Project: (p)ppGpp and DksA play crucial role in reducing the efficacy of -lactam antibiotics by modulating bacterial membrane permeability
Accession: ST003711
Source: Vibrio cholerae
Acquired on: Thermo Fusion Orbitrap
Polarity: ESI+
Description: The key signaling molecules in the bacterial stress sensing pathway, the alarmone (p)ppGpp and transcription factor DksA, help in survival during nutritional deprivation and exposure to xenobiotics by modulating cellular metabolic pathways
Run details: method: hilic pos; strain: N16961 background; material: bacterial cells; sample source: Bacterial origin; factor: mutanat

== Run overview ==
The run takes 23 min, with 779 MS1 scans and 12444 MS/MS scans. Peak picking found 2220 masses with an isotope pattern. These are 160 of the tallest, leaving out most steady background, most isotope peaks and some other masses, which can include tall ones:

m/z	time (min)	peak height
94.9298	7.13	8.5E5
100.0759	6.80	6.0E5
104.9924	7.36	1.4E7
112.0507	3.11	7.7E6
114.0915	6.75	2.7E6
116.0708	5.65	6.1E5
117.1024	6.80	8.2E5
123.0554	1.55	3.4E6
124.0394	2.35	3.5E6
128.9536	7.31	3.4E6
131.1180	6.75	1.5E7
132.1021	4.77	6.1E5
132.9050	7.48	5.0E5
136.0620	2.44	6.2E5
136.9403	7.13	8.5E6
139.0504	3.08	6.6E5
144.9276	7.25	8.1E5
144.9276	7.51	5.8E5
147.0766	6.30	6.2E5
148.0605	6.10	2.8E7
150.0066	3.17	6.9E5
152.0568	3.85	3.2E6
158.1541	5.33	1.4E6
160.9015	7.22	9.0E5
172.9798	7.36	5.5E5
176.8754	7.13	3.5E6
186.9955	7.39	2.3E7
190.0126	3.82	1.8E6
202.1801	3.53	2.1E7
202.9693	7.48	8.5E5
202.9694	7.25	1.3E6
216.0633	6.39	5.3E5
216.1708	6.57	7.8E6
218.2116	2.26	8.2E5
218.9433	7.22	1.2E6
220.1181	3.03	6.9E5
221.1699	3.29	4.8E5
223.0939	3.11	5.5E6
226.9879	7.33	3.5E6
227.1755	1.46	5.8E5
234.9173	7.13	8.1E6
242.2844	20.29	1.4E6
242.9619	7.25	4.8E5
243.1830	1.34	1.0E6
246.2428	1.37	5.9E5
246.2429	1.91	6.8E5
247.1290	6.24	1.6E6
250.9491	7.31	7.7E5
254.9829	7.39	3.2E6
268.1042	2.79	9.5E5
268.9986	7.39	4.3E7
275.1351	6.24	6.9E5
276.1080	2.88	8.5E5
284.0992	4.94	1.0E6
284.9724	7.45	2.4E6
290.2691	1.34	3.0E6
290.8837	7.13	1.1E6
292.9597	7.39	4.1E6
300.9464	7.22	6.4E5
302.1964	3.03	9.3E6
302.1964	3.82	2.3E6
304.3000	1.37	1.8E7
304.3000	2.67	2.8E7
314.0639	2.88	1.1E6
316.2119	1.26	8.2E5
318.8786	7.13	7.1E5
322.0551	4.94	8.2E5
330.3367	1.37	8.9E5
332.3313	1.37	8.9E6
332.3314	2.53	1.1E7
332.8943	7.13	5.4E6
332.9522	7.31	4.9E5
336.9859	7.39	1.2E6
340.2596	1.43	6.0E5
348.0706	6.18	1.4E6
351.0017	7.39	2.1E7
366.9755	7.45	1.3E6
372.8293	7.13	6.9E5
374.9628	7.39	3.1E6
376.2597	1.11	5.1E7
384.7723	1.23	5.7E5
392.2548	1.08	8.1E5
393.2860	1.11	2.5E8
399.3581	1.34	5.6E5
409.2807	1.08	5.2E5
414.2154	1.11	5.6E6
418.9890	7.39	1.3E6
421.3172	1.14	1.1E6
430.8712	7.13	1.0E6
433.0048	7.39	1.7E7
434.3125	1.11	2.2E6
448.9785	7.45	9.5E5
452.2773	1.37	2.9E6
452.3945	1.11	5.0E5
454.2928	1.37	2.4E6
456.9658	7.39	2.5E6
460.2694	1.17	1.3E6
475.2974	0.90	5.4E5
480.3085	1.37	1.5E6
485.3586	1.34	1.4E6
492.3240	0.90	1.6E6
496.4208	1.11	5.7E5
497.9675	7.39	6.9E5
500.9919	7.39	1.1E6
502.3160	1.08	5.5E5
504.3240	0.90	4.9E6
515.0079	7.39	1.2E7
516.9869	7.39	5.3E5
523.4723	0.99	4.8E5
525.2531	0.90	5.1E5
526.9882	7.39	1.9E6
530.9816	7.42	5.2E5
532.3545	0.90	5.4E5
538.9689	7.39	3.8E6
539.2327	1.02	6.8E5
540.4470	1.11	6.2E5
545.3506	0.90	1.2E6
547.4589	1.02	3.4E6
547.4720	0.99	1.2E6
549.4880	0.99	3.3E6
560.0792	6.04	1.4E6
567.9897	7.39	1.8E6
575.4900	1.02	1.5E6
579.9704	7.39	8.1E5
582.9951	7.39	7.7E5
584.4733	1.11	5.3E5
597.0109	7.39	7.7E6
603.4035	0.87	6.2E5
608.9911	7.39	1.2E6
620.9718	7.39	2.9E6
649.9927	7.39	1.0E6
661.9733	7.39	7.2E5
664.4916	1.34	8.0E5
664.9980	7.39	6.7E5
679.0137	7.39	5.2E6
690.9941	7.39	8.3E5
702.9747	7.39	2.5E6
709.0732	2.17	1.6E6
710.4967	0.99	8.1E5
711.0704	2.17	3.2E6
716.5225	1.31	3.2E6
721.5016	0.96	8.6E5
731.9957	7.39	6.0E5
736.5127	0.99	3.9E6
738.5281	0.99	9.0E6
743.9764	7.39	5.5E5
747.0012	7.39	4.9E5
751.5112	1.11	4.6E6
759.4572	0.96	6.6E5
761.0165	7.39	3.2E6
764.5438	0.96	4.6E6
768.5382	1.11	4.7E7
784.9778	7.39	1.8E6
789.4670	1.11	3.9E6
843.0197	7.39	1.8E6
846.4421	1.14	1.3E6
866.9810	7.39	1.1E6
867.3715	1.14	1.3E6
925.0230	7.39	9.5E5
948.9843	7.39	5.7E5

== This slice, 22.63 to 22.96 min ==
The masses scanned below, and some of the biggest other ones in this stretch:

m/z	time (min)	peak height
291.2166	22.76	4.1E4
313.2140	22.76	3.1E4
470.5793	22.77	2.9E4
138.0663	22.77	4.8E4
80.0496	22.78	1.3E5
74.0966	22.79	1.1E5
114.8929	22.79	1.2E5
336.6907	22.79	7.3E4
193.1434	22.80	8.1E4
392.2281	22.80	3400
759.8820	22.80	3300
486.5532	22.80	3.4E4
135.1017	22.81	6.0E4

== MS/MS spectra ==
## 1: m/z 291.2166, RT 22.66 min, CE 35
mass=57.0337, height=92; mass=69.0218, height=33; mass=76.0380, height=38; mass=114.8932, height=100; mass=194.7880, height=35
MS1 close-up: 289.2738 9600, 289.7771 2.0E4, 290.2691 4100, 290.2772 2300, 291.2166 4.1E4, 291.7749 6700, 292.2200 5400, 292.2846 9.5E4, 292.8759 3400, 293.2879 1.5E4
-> Tentative composition C15H31O5+. Much of the strong signal is not assigned to this ion.

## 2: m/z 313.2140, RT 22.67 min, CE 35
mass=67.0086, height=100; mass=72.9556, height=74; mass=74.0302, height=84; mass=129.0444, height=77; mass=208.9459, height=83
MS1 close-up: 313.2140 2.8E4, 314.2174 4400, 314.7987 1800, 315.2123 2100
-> Ion formula C16H34KO3+; adduct and structure open. Another ion of the same compound would help confirm this. Much of the strong signal is not assigned to this ion.

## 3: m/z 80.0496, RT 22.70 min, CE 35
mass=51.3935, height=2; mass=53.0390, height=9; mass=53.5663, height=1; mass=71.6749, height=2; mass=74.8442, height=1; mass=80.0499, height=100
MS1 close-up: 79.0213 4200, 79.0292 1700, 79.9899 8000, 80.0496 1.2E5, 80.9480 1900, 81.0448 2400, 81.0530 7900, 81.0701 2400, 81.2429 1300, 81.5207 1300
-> Ion formula C5H6N+; adduct and structure open. This scan alone may not settle the call. Confidence 0.98.
Peak formulas, by exact mass: 80.0499 precursor; 53.0390 C4H5+ loss of HCN

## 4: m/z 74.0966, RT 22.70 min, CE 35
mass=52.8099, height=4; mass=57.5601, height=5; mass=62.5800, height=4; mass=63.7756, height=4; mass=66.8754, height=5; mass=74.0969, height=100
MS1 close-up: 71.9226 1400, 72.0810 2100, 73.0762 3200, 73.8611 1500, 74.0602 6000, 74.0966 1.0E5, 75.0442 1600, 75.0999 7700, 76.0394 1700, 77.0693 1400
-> Tentative composition C4H12N+. This scan alone may not settle the call.

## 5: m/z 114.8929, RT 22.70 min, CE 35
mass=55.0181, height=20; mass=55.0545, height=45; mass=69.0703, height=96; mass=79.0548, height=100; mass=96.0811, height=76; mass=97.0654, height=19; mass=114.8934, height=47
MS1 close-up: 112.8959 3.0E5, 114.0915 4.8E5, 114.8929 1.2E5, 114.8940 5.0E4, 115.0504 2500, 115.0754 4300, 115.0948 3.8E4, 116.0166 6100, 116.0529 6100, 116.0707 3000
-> No annotation.

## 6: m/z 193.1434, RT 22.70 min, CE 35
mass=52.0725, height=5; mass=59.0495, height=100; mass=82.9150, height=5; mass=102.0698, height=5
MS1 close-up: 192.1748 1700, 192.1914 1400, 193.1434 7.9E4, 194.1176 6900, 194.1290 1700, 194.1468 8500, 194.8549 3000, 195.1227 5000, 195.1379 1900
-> Ion C9H21O4+, likely [M+H]+ of C9H20O4; structure open. Confidence 0.72.
Peak formulas, by exact mass: 59.0495 C3H7O+ loss of C6H14O3

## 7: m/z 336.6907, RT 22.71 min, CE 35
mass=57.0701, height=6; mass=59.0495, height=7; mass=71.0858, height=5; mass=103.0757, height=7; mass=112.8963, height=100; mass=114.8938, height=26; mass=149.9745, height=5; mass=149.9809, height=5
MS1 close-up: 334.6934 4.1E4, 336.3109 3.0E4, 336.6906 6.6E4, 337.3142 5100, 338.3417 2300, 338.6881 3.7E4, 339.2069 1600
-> Likely inorganic or metal-containing ion. Confidence 0.80.

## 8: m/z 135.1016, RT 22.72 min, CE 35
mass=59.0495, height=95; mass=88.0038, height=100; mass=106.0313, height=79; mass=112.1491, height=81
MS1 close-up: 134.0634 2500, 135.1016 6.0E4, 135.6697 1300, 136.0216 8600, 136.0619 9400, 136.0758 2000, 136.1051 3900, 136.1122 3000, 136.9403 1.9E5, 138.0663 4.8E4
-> Ion C6H15O3+, likely [M+H]+ of C6H14O3; structure open. Much of the strong signal is not assigned to this ion.

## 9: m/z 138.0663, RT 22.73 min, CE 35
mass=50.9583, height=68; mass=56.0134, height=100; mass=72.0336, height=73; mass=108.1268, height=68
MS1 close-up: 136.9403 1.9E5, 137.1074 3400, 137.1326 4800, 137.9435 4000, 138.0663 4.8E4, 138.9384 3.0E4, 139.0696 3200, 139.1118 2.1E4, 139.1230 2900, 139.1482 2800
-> Ion C6H8N3O+, likely [M+H]+ of C6H7N3O; structure open. Much of the strong signal is not assigned to this ion.

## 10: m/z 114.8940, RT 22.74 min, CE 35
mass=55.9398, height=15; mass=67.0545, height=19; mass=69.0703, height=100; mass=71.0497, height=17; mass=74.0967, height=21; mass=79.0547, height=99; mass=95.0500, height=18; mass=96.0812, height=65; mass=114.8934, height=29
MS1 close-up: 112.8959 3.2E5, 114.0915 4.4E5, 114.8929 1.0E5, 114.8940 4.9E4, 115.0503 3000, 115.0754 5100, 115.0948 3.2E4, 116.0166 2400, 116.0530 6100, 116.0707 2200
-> No annotation.

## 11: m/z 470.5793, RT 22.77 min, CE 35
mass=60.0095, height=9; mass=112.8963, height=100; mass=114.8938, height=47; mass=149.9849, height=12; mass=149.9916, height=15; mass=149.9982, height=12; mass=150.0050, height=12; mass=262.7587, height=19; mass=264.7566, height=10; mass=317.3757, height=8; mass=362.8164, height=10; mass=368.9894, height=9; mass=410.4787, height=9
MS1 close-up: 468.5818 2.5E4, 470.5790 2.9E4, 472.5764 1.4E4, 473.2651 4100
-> Likely inorganic or metal-containing ion. Confidence 0.80.

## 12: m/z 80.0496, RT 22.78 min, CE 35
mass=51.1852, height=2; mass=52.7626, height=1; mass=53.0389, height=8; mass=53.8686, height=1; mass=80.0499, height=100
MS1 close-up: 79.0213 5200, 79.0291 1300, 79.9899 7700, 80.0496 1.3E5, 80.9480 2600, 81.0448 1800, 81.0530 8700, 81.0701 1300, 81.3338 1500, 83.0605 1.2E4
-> Ion formula C5H6N+; adduct and structure open. This scan alone may not settle the call. Confidence 0.97.
Peak formulas, by exact mass: 80.0499 precursor; 53.0389 C4H5+ loss of HCN

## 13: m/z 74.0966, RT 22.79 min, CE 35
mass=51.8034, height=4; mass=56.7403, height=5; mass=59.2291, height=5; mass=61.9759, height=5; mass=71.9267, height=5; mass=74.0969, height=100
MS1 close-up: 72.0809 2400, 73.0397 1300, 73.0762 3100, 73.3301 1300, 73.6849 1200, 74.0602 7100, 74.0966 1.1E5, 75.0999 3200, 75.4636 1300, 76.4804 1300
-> Tentative composition C4H12N+. This scan alone may not settle the call.

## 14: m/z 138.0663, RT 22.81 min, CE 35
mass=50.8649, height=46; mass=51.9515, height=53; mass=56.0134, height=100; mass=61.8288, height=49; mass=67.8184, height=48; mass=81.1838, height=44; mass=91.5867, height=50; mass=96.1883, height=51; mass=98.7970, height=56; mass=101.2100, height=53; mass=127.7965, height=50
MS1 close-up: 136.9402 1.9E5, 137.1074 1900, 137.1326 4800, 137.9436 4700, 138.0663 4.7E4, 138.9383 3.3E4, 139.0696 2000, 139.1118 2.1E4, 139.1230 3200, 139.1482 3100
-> Ion formula C6H8N3O+; adduct and structure open. This scan alone may not settle the call. Much of the strong signal is not assigned to this ion.

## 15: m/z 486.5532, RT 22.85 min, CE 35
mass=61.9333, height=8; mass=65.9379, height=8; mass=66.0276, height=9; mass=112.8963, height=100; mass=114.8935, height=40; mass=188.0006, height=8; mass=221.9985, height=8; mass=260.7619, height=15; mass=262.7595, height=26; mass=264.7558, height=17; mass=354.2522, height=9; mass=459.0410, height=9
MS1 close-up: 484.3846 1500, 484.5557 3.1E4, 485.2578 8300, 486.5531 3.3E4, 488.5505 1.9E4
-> Likely inorganic or metal-containing ion. Confidence 0.80.

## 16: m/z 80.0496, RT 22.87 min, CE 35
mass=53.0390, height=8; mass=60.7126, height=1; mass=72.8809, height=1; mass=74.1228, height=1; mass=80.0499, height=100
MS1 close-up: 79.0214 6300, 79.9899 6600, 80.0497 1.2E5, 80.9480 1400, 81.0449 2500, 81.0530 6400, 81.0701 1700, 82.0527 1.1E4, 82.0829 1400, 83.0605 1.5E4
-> Ion formula C5H6N+; adduct and structure open. This scan alone may not settle the call. Confidence 0.97.
Peak formulas, by exact mass: 80.0499 precursor; 53.0390 C4H5+ loss of HCN

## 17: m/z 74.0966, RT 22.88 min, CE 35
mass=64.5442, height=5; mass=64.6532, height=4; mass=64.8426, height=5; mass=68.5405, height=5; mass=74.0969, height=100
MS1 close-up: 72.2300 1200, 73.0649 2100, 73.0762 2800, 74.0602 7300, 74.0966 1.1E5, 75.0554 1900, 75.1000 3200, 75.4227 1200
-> Tentative composition C4H12N+. This scan alone may not settle the call.

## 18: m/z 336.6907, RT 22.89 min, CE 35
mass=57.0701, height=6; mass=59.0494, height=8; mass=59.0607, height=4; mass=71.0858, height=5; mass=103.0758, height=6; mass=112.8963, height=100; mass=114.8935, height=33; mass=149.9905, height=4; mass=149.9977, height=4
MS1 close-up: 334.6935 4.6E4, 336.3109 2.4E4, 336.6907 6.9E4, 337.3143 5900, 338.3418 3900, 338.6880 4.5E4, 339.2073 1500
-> Likely inorganic or metal-containing ion. Confidence 0.80.

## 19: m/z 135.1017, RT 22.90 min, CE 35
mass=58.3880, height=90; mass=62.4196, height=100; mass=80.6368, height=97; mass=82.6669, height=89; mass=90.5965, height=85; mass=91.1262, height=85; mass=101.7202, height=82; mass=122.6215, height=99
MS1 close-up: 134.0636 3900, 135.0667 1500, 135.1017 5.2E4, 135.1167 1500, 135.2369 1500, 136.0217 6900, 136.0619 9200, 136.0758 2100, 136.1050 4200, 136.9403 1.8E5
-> Ion formula C6H15O3+; adduct and structure open. This scan alone may not settle the call. Much of the strong signal is not assigned to this ion.

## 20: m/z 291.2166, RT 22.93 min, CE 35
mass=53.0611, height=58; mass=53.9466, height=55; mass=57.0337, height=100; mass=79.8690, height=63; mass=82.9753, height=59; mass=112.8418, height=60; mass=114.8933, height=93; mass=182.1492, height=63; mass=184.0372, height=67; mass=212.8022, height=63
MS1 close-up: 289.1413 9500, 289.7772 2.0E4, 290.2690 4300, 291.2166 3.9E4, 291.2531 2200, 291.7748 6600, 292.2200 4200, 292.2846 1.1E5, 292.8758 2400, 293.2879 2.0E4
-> Tentative composition C15H31O5+. This scan alone may not settle the call. Much of the strong signal is not assigned to this ion.

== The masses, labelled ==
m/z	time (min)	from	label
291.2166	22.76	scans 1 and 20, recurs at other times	tentatively C15H31O5+ (the spectrum may be mixed) (perhaps background, or a peak's tail)
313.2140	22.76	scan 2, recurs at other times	probably C16H34KO3+ (the spectrum may be mixed) (perhaps background, or a peak's tail)
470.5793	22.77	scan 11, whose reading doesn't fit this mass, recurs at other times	unknown (perhaps background, or a peak's tail)
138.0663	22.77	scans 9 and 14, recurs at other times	probably C6H7N3O [M+H]+ (the spectrum may be mixed) (perhaps background, or a peak's tail)
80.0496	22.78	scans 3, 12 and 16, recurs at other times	probably C5H6N+ (perhaps background, or a peak's tail)
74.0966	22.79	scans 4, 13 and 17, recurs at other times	tentatively C4H12N+ (perhaps background, or a peak's tail)
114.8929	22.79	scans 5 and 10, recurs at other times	unknown (perhaps background, or a peak's tail)
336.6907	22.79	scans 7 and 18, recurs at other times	probably an inorganic or metal-containing ion (perhaps background, or a peak's tail)
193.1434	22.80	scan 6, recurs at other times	probably C9H20O4 [M+H]+ (perhaps background, or a peak's tail)
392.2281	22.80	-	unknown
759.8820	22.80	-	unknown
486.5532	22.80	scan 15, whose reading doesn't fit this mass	unknown
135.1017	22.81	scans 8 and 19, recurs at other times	probably C6H14O3 [M+H]+ (the spectrum may be mixed) (perhaps background, or a peak's tail)